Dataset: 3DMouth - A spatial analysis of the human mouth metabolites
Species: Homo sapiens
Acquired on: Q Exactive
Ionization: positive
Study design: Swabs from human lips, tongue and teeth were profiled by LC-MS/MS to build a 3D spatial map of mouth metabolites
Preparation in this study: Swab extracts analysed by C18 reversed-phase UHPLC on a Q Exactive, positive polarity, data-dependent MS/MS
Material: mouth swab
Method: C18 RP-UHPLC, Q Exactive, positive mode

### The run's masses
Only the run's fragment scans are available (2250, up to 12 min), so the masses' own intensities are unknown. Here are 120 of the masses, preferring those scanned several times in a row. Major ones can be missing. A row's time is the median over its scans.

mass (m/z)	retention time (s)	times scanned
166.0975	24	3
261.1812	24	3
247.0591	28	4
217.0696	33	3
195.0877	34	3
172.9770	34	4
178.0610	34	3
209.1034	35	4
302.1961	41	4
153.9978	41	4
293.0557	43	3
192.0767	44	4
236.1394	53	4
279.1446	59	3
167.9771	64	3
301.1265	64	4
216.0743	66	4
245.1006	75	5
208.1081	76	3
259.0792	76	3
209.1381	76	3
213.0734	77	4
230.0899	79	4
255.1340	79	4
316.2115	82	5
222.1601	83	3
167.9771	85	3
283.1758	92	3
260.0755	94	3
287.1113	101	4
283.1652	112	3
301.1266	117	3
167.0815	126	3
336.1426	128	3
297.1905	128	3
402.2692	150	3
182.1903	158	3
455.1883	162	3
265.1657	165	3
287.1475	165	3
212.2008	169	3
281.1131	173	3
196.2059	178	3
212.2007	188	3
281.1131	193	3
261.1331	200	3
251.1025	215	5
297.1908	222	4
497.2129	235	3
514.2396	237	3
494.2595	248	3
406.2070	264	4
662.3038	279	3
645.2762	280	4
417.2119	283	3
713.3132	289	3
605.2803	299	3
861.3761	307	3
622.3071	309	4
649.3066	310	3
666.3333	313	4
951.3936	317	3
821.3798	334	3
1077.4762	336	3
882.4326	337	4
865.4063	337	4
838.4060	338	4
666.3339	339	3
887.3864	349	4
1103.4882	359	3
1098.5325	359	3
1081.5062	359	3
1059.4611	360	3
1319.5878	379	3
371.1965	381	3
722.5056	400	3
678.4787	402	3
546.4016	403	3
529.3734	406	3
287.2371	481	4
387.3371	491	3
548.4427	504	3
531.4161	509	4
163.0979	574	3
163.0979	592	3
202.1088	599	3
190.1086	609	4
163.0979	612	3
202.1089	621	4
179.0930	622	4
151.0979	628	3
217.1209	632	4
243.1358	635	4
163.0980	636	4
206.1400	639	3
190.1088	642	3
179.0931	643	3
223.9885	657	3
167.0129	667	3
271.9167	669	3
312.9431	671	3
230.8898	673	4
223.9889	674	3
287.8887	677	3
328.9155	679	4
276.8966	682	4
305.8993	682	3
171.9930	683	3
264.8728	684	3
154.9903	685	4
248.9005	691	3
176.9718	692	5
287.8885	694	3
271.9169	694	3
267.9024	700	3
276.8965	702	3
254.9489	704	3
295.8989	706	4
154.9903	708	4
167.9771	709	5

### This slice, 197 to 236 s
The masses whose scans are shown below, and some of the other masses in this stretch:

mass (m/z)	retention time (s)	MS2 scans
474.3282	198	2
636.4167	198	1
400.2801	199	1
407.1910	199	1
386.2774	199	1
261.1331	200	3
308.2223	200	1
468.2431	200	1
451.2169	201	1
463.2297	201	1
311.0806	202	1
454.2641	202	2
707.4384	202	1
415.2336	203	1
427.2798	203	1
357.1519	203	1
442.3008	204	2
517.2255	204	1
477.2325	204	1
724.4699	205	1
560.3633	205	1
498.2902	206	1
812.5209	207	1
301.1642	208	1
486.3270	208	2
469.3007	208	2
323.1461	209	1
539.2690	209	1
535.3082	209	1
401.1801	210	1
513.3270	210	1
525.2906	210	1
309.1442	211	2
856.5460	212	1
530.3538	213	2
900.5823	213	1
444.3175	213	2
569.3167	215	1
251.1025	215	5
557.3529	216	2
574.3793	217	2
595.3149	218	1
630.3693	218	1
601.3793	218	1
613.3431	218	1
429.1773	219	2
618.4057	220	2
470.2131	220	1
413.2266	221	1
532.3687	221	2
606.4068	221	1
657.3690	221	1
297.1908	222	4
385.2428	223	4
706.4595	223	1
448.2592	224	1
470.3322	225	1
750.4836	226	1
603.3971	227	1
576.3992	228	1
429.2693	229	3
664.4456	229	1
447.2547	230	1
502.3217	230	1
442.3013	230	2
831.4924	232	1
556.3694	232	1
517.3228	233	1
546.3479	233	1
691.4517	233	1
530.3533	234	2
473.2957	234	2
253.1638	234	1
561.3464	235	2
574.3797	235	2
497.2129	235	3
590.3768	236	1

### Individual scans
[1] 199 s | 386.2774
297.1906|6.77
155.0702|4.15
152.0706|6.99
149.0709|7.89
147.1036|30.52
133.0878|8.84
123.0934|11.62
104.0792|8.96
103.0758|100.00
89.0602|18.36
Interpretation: [M+NH4]+ of C17H36O8; a weak lead is 1,3-bis[2-[2-(2-methoxyethoxy)ethoxy]ethoxy]propane, COCCOCCOCCOCCCOCCOCCOCCOC or something close to it. Estimated probability 0.51. Class: Organooxygen compounds.
Annotated peaks: 89.0602 C4H9O2+ | 103.0758 C5H11O2+ | 147.1036 C7H15O3+ | 152.0706 C8H10NO2+ | 297.1906 C13H29O7+ loss of C4H11NO

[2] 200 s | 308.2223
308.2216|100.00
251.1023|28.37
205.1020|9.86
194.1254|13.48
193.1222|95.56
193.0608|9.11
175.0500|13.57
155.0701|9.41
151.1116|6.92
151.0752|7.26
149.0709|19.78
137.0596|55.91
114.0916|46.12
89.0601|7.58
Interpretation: Likely formula C18H29NO3 ([M+H]+, ion C18H30NO3+). Estimated probability 0.95.
Annotated peaks: 114.0916 C6H12NO+ loss of C12H18O2 | 137.0596 C8H9O2+ loss of C10H21NO | 151.0752 C9H11O2+ loss of C9H19NO | 151.1116 C10H15O+ loss of C8H15NO2 | 193.1222 C12H17O2+ loss of C6H13NO | 308.2216 C18H30NO3+ precursor

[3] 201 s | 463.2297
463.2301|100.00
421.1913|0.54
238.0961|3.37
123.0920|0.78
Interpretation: Likely formula C20H40O9 ([M+K]+, ion C20H40KO9+). Estimated probability 0.86. Class: Organooxygen compounds. Another ion of the same compound would help confirm this.

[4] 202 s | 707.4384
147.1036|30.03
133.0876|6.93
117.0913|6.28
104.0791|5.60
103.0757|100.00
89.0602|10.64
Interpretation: Tentative composition C32H67O16+. Estimated probability 0.64.
Chance of each structure for C32H66O16 [M+H]+: COCCOCCOCCOCCOCCOCCOCCOCCOCCOCCOCCOCCOCCOCCOCCOC 46% | other 54%
Annotated peaks: 89.0602 C4H9O2+ | 103.0757 C5H11O2+ | 117.0913 C6H13O2+ | 147.1036 C7H15O3+

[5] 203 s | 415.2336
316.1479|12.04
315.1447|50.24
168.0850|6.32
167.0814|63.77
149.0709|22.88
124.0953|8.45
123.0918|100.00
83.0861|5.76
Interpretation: Tentative composition C22H31N4O4+. Estimated probability 0.78.
Annotated peaks: 83.0861 C6H11+ | 123.0918 C7H11N2+ | 149.0709 C8H9N2O+ | 167.0814 C8H11N2O2+ | 315.1447 C16H19N4O3+ loss of C6H12O

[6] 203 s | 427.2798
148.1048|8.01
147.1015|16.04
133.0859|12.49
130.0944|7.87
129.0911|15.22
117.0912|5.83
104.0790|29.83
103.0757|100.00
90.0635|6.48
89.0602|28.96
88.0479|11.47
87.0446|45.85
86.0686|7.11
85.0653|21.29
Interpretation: Likely formula C20H40O9 ([M+H]+, ion C20H41O9+). Estimated probability 0.81. Class: Organooxygen compounds. The selected precursor is its M+2 isotope peak.

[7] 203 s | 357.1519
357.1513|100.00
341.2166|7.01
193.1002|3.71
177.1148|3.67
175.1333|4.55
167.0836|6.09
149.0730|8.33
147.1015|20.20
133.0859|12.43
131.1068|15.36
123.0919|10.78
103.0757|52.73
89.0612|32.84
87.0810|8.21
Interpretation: By mass alone: 89.0612 C4H9O2+. Formula: undetermined. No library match.

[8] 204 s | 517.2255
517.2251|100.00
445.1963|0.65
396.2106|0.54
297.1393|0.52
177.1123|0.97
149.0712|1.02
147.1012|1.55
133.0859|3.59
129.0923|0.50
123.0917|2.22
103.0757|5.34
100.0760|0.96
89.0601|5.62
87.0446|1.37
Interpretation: By mass alone: 89.0601 C4H9O2+, 87.0446 C4H7O2+. Formula: undetermined. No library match.

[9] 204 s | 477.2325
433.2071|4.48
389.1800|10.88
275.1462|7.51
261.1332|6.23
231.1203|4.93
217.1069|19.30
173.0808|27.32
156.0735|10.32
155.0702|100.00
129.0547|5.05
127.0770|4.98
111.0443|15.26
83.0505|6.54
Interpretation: Likely formula C22H36O11 ([M+H]+, ion C22H37O11+). Estimated probability 0.78.
Chance of each structure for C22H36O11 [M+H]+: O=C1CCCCC(=O)OCCOCCOC(=O)CCCCC(=O)OCCOCCOCCO1 (in silico) 20% | other 80%
Annotated peaks: 83.0505 C5H7O+ | 111.0443 C6H7O2+ | 127.0770 C7H11O2+ | 129.0547 C6H9O3+ | 173.0808 C8H13O4+ | 217.1069 C10H17O5+ | 261.1332 C12H21O6+ | 389.1800 C18H29O9+ loss of C4H8O2 | 433.2071 C20H33O10+ loss of C2H4O

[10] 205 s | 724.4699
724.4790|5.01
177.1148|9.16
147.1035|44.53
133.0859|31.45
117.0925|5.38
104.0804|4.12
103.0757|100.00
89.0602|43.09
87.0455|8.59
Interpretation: [M+NH4]+ of C32H66O16; best candidate, uncertain: COCCOCCOCCOCCOCCOCCOCCOCCOCCOCCOCCOCCOCCOCCOCCOC. A better scan would help confirm this. Estimated probability 0.57.
Chance of each structure for C32H66O16 [M+NH4]+: COCCOCCOCCOCCOCCOCCOCCOCCOCCOCCOCCOCCOCCOCCOCCOC 57% | other 43%
Annotated peaks: 87.0455 C4H7O2+ | 89.0602 C4H9O2+ | 103.0757 C5H11O2+ | 117.0925 C6H13O2+ | 147.1035 C7H15O3+ | 724.4790 C32H70NO16+ precursor

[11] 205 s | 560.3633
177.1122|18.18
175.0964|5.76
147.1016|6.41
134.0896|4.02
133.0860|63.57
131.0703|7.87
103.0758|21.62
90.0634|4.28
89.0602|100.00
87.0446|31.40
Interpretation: Likely formula C25H50O12 ([M+NH4]+, ion C25H54NO12+). Estimated probability 0.98. Class: Organooxygen compounds.
Chance of each structure for C25H50O12 [M+NH4]+: C=CCOCCOCCOCCOCCOCCOCCOCCOCCOCCOCCOCCO 44% | CC(C)(C)OC(=O)CCOCCOCCOCCOCCOCCOCCOCCOCCOCCO 5% | C=C(C)OCCOCCOCCOCCOCCOCCOCCOCCOCCOCCOCCO (in silico) 3% | other 48%
Annotated peaks: 87.0446 C4H7O2+ | 89.0602 C4H9O2+ | 103.0758 C5H11O2+ | 131.0703 C6H11O3+ | 147.1016 C7H15O3+ | 175.0964 C8H15O4+ | 177.1122 C8H17O4+

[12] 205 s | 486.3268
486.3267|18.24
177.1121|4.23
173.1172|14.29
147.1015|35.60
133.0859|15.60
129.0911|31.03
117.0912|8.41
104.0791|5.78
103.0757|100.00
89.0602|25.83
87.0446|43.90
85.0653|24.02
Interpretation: [M+NH4]+ of C22H44O10; best candidate, uncertain: C=CCOCCOCCOCCOCCOCCOCCOCCOCCOCCOC. Estimated probability 0.61. Class: Organooxygen compounds.
Chance of each structure for C22H44O10 [M+NH4]+: C=CCOCCOCCOCCOCCOCCOCCOCCOCCOCCOC 61% | other 39%
Annotated peaks: 85.0653 C5H9O+ | 87.0446 C4H7O2+ | 89.0602 C4H9O2+ | 103.0757 C5H11O2+ | 117.0912 C6H13O2+ | 129.0911 C7H13O2+ | 147.1015 C7H15O3+ | 173.1172 C9H17O3+ | 177.1121 C8H17O4+ | 486.3267 C22H48NO10+ precursor

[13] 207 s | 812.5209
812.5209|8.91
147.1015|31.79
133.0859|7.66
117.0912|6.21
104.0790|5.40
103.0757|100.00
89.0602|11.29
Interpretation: [M+NH4]+ of C36H74O18; best candidate, uncertain: COCCOCCOCCOCCOCCOCCOCCOCCOCCOCCOCCOCCOCCOCCOCCOCCOCCOC. Estimated probability 0.58. Class: Organooxygen compounds.
Chance of each structure for C36H74O18 [M+NH4]+: COCCOCCOCCOCCOCCOCCOCCOCCOCCOCCOCCOCCOCCOCCOCCOCCOCCOC 58% | COCCOCCOCCOCCOCCOCC(COCCOCCOCCOCCOCCOC)OCCOCCOCCOCCOCCOC 5% | other 37%
Annotated peaks: 89.0602 C4H9O2+ | 103.0757 C5H11O2+ | 117.0912 C6H13O2+ | 147.1015 C7H15O3+ | 812.5209 C36H78NO18+ precursor

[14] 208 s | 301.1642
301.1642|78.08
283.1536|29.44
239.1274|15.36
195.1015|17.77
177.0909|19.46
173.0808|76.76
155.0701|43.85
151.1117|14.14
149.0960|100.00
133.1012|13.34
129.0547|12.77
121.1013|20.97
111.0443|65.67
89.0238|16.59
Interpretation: Tentative composition C15H25O6+. Estimated probability 0.60.
Annotated peaks: 89.0238 C3H5O3+ | 111.0443 C6H7O2+ loss of C9H18O4 | 121.1013 C9H13+ loss of C6H12O6 | 129.0547 C6H9O3+ loss of C9H16O3 | 149.0960 C10H13O+ loss of C5H12O5 | 151.1117 C10H15O+ loss of C5H10O5 | 173.0808 C8H13O4+ loss of C7H12O2 | 195.1015 C11H15O3+ loss of C4H10O3 | 239.1274 C13H19O4+ loss of C2H6O2 | 283.1536 C15H23O5+ loss of H2O | 301.1642 C15H25O6+ precursor

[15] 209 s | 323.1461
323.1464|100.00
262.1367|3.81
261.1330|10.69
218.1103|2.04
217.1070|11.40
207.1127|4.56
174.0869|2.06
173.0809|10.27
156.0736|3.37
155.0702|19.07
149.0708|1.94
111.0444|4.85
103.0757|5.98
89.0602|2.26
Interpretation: Tentative composition C15H24NaO6+. Another ion of the same compound would help confirm this. Estimated probability 0.70.
Annotated peaks: 89.0602 C4H9O2+ | 103.0757 C5H11O2+ | 111.0444 C6H7O2+ | 173.0809 C8H13O4+ loss of C7H11NaO2 | 323.1464 C15H24NaO6+ precursor

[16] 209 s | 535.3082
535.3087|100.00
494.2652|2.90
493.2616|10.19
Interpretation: [M+Na]+ of C24H48O11; best candidate, uncertain: C=CCOCCOCCOCCOCCOCCOCCOCCOCCOCCOCCOC. A better scan would help confirm this. Estimated probability 0.52.
Chance of each structure for C24H48O11 [M+Na]+: C=CCOCCOCCOCCOCCOCCOCCOCCOCCOCCOCCOC 52% | other 48%
Annotated peaks: 493.2616 C21H42NaO11+ loss of C3H6 | 535.3087 C24H48NaO11+ precursor

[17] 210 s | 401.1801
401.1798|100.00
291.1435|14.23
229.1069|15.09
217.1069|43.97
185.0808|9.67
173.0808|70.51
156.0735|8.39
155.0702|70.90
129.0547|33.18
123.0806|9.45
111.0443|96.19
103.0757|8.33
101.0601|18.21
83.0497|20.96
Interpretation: Likely magnesium adduct ion: MgC13H33N2O8S+. Estimated probability 0.63.

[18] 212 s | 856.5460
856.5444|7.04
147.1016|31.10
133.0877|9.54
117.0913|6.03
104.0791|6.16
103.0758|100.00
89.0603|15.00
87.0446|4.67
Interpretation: [M+NH4]+ of C38H78O19; best candidate, uncertain: COCCOCCOCCOCCOCCOCCOCCOCCOCCOCCOCCOCCOCCOCCOCCOCCOCCOCCOC. Estimated probability 0.66. Class: Organooxygen compounds.
Chance of each structure for C38H78O19 [M+NH4]+: COCCOCCOCCOCCOCCOCCOCCOCCOCCOCCOCCOCCOCCOCCOCCOCCOCCOCCOC 66% | other 34%
Annotated peaks: 87.0446 C4H7O2+ | 89.0603 C4H9O2+ | 103.0758 C5H11O2+ | 117.0913 C6H13O2+ | 147.1016 C7H15O3+ | 856.5444 C38H82NO19+ precursor

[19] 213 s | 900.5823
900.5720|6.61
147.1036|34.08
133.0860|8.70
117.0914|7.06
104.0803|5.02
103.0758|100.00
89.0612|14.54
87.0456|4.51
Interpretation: Likely formula C40H82O20 ([M+NH4]+, ion C40H86NO20+). Estimated probability 0.80.
Chance of each structure for C40H82O20 [M+NH4]+: COCCOCCOCCOCCOCCOCCOCCOCCOCCOCCOCCOCCOCCOCCOCCOCCOCCOCCOCCOC (in silico) 17% | other 83%
Annotated peaks: 87.0456 C4H7O2+ | 89.0612 C4H9O2+ | 103.0758 C5H11O2+ | 117.0914 C6H13O2+ | 147.1036 C7H15O3+ | 900.5720 C40H86NO20+ precursor

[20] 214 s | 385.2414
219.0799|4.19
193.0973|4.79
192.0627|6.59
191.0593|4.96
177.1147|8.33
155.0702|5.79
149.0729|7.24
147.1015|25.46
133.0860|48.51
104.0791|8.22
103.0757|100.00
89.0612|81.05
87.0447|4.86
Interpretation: [M+H]+ of C17H36O9; best candidate, uncertain: COCCOCCOCCOCCOCCOCCOCCOCCO. Estimated probability 0.52. Class: Organooxygen compounds.
Chance of each structure for C17H36O9 [M+H]+: COCCOCCOCCOCCOCCOCCOCCOCCO 52% | other 48%
Annotated peaks: 87.0447 C4H7O2+ | 89.0612 C4H9O2+ | 103.0757 C5H11O2+ | 147.1015 C7H15O3+

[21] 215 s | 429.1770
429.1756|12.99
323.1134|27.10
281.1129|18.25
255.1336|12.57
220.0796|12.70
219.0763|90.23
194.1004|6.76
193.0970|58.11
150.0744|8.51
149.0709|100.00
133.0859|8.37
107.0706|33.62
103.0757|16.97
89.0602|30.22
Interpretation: Tentative composition C21H25N4O6+. Estimated probability 0.56.
Chance of each structure for C21H24N4O6 [M+H]+: Cc1ccc(NC(=O)Nc2ccc(C)c(NC(=O)OCCOCCO)c2)cc1N=C=O (in silico) 14% | other 86%
Annotated peaks: 103.0757 C5H11O2+ | 107.0706 C4H11O3+ | 149.0709 C8H9N2O+ | 193.0970 C10H13N2O2+ | 219.0763 C11H11N2O3+ | 255.1336 C12H19N2O4+ loss of C9H6N2O2 | 281.1129 C13H17N2O5+ loss of C8H8N2O | 323.1134 C17H15N4O3+ loss of C4H10O3 | 429.1756 C21H25N4O6+ precursor

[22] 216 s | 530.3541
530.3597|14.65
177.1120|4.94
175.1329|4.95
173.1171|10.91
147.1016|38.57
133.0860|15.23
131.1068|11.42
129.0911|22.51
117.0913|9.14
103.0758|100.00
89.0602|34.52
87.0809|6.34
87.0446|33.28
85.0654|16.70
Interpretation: Appears at about the same time as scan 16, and together they fit one molecule, C24H48O11, as [M+Na]+ there and [M+NH4]+ here. [M+NH4]+ of C24H48O11; best candidate, uncertain: C=CCOCCOCCOCCOCCOCCOCCOCCOCCOCCOCCOC. Estimated probability 0.52.
Chance of each structure for C24H48O11 [M+NH4]+: C=CCOCCOCCOCCOCCOCCOCCOCCOCCOCCOCCOC 52% | C=COCCCOCCOCCOCCOCCOCCOCCOCCOCCOCCOC 3% | other 45%
Annotated peaks: 85.0654 C5H9O+ | 87.0446 C4H7O2+ | 87.0809 C5H11O+ | 89.0602 C4H9O2+ | 103.0758 C5H11O2+ | 117.0913 C6H13O2+ | 129.0911 C7H13O2+ | 131.1068 C7H15O2+ | 147.1016 C7H15O3+ | 173.1171 C9H17O3+ | 175.1329 C9H19O3+ | 177.1120 C8H17O4+ | 530.3597 C24H52NO11+ precursor

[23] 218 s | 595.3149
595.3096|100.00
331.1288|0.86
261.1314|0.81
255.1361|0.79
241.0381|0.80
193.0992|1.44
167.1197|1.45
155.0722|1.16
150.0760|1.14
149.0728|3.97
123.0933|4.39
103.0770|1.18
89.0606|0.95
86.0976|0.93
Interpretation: By mass alone: 167.1197 C9H15N2O+, 123.0933 C7H11N2+, 103.0770 C5H11O2+, 89.0606 C4H9O2+, 86.0976 C5H12N+. Formula: undetermined. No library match.

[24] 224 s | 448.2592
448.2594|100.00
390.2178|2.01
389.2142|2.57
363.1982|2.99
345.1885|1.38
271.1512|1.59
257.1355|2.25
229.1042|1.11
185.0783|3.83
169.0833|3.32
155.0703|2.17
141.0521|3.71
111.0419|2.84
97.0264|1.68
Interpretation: Tentative composition C20H40NaO9+. The selected precursor is its M+1 isotope peak. Estimated probability 0.63.

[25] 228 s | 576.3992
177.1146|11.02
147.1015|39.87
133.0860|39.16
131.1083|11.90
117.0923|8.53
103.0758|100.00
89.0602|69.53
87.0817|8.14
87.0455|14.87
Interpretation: Likely formula C26H54O12 ([M+NH4]+, ion C26H58NO12+). Estimated probability 0.74. Class: Organooxygen compounds.
Chance of each structure for C26H54O12 [M+NH4]+: COCCOCCOCCOCCOCCOCCOCCOCCOCCOCCOCCOC(C)C 28% | CCCOCCOCCOCCOCCOCCOCCOCCOCCOCCOCCOCCOC 10% | CCOCCOCCOCCOCCOCCOCCOCCOCCOCCOCCOCCOCC 3% | other 59%
Annotated peaks: 87.0455 C4H7O2+ | 87.0817 C5H11O+ | 89.0602 C4H9O2+ | 103.0758 C5H11O2+ | 117.0923 C6H13O2+ | 131.1083 C7H15O2+ | 147.1015 C7H15O3+

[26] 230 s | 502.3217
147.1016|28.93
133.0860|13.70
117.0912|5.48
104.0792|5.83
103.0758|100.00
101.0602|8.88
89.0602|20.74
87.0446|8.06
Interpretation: Likely formula C22H44O11 ([M+NH4]+, ion C22H48NO11+). Estimated probability 0.87.
Chance of each structure: COCCOCCOCCOCCOCCOCCOCCOCCOCCOCC1CO1 as [M+NH4]+ 7% | COCCOCCOCCOCCOCCOCCOCCOCCOCCOCCOCN as [M+H]+ 7% | COCCOCCOCCOCCOCCOCCOCCOCCOCCOCCC=O as [M+NH4]+ 7% | COCCOCCOCCOCCOCCOCCOCCOCCOCCOCC(C)=O as [M+NH4]+ 4% | other 75%
Annotated peaks: 87.0446 C4H7O2+ | 89.0602 C4H9O2+ | 101.0602 C5H9O2+ | 103.0758 C5H11O2+ | 117.0912 C6H13O2+ | 147.1016 C7H15O3+

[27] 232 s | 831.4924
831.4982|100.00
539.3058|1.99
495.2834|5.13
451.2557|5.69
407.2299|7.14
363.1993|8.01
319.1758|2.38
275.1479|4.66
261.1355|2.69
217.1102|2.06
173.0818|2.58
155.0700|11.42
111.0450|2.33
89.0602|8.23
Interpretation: By mass alone: 89.0602 C4H9O2+. Formula: undetermined. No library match.

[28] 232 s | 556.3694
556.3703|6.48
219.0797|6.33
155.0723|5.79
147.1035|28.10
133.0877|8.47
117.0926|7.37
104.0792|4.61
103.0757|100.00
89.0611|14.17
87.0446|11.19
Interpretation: Tentative composition C26H54NO11+. Estimated probability 0.51.
Annotated peaks: 87.0446 C4H7O2+ | 89.0611 C4H9O2+ | 103.0757 C5H11O2+ | 117.0926 C6H13O2+ | 147.1035 C7H15O3+ | 219.0797 C16H11O+ | 556.3703 C26H54NO11+ precursor

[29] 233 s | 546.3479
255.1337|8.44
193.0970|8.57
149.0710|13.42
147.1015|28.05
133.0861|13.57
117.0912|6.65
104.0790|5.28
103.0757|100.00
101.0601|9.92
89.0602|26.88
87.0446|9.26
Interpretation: Likely formula C24H48O12 ([M+NH4]+, ion C24H52NO12+). Estimated probability 0.89.
Chance of each structure for C24H48O12 [M+NH4]+: COCCOCCOCCOCCOCCOCCOCCOCCOCCOCCOCC1CO1 24% | COCCOCCOCCOCCOCCOCCOCCOCCOCCOCCOCCC=O 9% | other 67%
Annotated peaks: 87.0446 C4H7O2+ | 89.0602 C4H9O2+ | 101.0601 C5H9O2+ | 103.0757 C5H11O2+ | 117.0912 C6H13O2+ | 147.1015 C7H15O3+

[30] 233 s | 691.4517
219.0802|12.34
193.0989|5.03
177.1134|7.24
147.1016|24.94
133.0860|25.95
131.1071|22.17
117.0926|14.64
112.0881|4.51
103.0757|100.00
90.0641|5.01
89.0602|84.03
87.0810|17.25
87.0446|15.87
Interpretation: Tentative composition C32H67O15+. Another ion of the same compound would help confirm this. Estimated probability 0.64.
Annotated peaks: 87.0446 C4H7O2+ | 87.0810 C5H11O+ | 89.0602 C4H9O2+ | 103.0757 C5H11O2+ | 117.0926 C6H13O2+ | 131.1071 C7H15O2+ | 147.1016 C7H15O3+ | 177.1134 C8H17O4+ | 219.0802 C16H11O+

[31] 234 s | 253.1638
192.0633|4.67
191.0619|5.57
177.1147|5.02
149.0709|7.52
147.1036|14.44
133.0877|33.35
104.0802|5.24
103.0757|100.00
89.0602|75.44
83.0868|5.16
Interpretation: [M+H]+ of C11H24O6; probably 2,5,8,11,14-Pentaoxahexadecan-16-ol, COCCOCCOCCOCCOCCO or a near isomer. Estimated probability 0.83. Class: Organooxygen compounds.
Chance of each structure for C11H24O6 [M+H]+: 2,5,8,11,14-Pentaoxahexadecan-16-ol, COCCOCCOCCOCCOCCO 47% | other 53%
Annotated peaks: 83.0868 C6H11+ | 89.0602 C4H9O2+ loss of C7H16O4 | 103.0757 C5H11O2+ loss of C6H14O4 | 147.1036 C7H15O3+ loss of C4H10O3

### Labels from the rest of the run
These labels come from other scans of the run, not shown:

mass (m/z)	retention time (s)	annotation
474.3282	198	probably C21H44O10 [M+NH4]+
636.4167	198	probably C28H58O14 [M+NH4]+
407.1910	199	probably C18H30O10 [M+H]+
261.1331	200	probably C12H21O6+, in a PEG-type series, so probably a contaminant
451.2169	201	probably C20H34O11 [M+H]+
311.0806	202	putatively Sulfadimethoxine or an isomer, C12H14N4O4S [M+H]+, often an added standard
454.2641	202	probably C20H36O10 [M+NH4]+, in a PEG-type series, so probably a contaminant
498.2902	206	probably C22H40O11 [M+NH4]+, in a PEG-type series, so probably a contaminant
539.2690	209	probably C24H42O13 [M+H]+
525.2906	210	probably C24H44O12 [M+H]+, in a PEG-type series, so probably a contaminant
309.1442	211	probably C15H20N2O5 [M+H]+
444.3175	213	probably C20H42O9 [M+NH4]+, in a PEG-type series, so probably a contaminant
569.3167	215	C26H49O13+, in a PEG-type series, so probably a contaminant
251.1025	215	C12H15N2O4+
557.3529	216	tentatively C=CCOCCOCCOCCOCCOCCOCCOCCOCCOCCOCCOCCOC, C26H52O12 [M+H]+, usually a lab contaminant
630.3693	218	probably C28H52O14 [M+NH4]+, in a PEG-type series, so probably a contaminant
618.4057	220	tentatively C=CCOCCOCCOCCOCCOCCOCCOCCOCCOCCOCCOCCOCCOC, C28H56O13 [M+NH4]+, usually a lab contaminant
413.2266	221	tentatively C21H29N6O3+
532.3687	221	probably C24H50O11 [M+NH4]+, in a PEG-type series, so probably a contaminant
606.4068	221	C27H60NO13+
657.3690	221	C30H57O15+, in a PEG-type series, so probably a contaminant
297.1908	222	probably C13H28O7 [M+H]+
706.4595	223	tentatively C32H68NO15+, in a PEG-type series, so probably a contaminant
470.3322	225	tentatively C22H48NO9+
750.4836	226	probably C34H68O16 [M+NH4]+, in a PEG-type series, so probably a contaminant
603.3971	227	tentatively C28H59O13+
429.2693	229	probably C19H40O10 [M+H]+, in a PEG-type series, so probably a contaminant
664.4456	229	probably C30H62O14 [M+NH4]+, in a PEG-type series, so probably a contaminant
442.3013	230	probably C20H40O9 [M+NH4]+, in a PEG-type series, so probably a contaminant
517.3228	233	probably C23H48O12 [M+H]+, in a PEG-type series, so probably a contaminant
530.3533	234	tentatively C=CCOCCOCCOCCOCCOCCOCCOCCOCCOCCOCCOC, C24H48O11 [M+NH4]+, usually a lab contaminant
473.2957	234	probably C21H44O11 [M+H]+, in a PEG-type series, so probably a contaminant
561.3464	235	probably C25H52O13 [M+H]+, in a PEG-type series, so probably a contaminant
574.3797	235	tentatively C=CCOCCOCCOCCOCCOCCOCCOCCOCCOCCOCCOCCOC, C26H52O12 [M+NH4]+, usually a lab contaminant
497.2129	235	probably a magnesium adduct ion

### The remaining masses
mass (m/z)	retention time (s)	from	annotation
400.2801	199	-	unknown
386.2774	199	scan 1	tentatively 1,3-bis[2-[2-(2-methoxyethoxy)ethoxy]ethoxy]propane or an isomer, C17H36O8 [M+NH4]+, usually a lab contaminant
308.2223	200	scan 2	probably C18H29NO3 [M+H]+
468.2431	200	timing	probably [M+NH4]+ of the molecule that gives 451.2169 (C20H34O11)
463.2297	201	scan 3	probably C20H40O9 [M+K]+
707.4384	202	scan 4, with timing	probably [M+H]+ of the molecule that gives 724.4699 (C32H66O16), usually a lab contaminant
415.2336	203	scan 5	tentatively C22H31N4O4+
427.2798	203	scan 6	perhaps an isotope peak of C20H41O9+
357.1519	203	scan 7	unknown
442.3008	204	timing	probably [M+NH4]+ of the molecule that gives 463.2297 (C20H40O9)
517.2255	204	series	probably a PEG-type polymer or detergent, in a series with steps of C2H4O
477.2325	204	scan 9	probably C22H36O11 [M+H]+
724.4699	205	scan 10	tentatively COCCOCCOCCOCCOCCOCCOCCOCCOCCOCCOCCOCCOCCOCCOCCOC, C32H66O16 [M+NH4]+, usually a lab contaminant
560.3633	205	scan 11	probably C25H50O12 [M+NH4]+, in a PEG-type series, so probably a contaminant
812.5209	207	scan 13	tentatively COCCOCCOCCOCCOCCOCCOCCOCCOCCOCCOCCOCCOCCOCCOCCOCCOCCOC, C36H74O18 [M+NH4]+, usually a lab contaminant
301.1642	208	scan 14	tentatively C15H25O6+
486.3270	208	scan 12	tentatively C=CCOCCOCCOCCOCCOCCOCCOCCOCCOCCOC, C22H44O10 [M+NH4]+, usually a lab contaminant
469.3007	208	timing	probably [M+H]+ of the molecule that gives 486.3270 (tentatively C=CCOCCOCCOCCOCCOCCOCCOCCOCCOCCOC), usually a lab contaminant
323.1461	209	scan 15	tentatively C15H24NaO6+
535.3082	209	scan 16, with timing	probably [M+Na]+ of the molecule that gives 530.3538 (tentatively C=CCOCCOCCOCCOCCOCCOCCOCCOCCOCCOCCOC), usually a lab contaminant
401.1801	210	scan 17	probably a magnesium adduct ion
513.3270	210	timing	probably [M+H]+ of the molecule that gives 530.3538 (tentatively C=CCOCCOCCOCCOCCOCCOCCOCCOCCOCCOCCOC), usually a lab contaminant
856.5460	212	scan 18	tentatively COCCOCCOCCOCCOCCOCCOCCOCCOCCOCCOCCOCCOCCOCCOCCOCCOCCOCCOC, C38H78O19 [M+NH4]+, usually a lab contaminant
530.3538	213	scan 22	tentatively C=CCOCCOCCOCCOCCOCCOCCOCCOCCOCCOCCOC, C24H48O11 [M+NH4]+, usually a lab contaminant
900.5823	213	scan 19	probably C40H82O20 [M+NH4]+
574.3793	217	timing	probably [M+NH4]+ of the molecule that gives 557.3529 (tentatively C=CCOCCOCCOCCOCCOCCOCCOCCOCCOCCOCCOCCOC), usually a lab contaminant
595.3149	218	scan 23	unknown
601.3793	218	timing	probably [M+H]+ of the molecule that gives 618.4057 (tentatively C=CCOCCOCCOCCOCCOCCOCCOCCOCCOCCOCCOCCOCCOC), usually a lab contaminant
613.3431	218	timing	probably [M+H]+ of the molecule that gives 630.3693 (C28H52O14), in a PEG-type series, so probably a contaminant
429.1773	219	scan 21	tentatively C21H25N4O6+
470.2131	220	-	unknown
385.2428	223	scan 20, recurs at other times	tentatively COCCOCCOCCOCCOCCOCCOCCOCCO, C17H36O9 [M+H]+, usually a lab contaminant (perhaps background, or a peak's tail)
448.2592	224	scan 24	perhaps an isotope peak of C20H40NaO9+
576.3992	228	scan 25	probably C26H54O12 [M+NH4]+, in a PEG-type series, so probably a contaminant
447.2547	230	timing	probably [M+Na]+ of the molecule that gives 442.3013 (C20H40O9), in a PEG-type series, so probably a contaminant
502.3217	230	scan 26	probably C22H44O11 [M+NH4]+
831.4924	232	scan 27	unknown
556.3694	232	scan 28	tentatively C26H54NO11+
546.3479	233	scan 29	probably C24H48O12 [M+NH4]+
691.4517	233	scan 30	tentatively C32H67O15+
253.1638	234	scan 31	likely 2,5,8,11,14-Pentaoxahexadecan-16-ol or an isomer, C11H24O6 [M+H]+, usually a lab contaminant
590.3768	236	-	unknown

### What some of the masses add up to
- At 201 s, 2 masses probably come from one molecule, C20H34O11: 451.2169 [M+H]+ and 468.2431 [M+NH4]+.
- At 201 s, 2 masses probably come from one molecule, C20H40O9: 463.2297 [M+K]+ and 442.3008 [M+NH4]+.
- At 205 s, 2 masses probably come from one molecule, tentatively COCCOCCOCCOCCOCCOCCOCCOCCOCCOCCOCCOCCOCCOCCOCCOC (C32H66O16), usually a lab contaminant: 724.4699 [M+NH4]+ and 707.4384 [M+H]+.
- At 208 s, 2 masses probably come from one molecule, tentatively C=CCOCCOCCOCCOCCOCCOCCOCCOCCOCCOC (C22H44O10), usually a lab contaminant: 486.3270 [M+NH4]+ and 469.3007 [M+H]+.
- At 213 s, 3 masses probably come from one molecule, tentatively C=CCOCCOCCOCCOCCOCCOCCOCCOCCOCCOCCOC (C24H48O11), usually a lab contaminant: 530.3538 [M+NH4]+, 513.3270 [M+H]+ and 535.3082 [M+Na]+.
- At 216 s, 2 masses probably come from one molecule, tentatively C=CCOCCOCCOCCOCCOCCOCCOCCOCCOCCOCCOCCOC (C26H52O12), usually a lab contaminant: 557.3529 [M+H]+ and 574.3793 [M+NH4]+.
- At 218 s, 2 masses probably come from one molecule, C28H52O14, in a PEG-type series, so probably a contaminant: 630.3693 [M+NH4]+ and 613.3431 [M+H]+.
- At 220 s, 2 masses probably come from one molecule, tentatively C=CCOCCOCCOCCOCCOCCOCCOCCOCCOCCOCCOCCOCCOC (C28H56O13), usually a lab contaminant: 618.4057 [M+NH4]+ and 601.3793 [M+H]+.
- At 230 s, 2 masses probably come from one molecule, C20H40O9, in a PEG-type series, so probably a contaminant: 442.3013 [M+NH4]+ and 447.2547 [M+Na]+.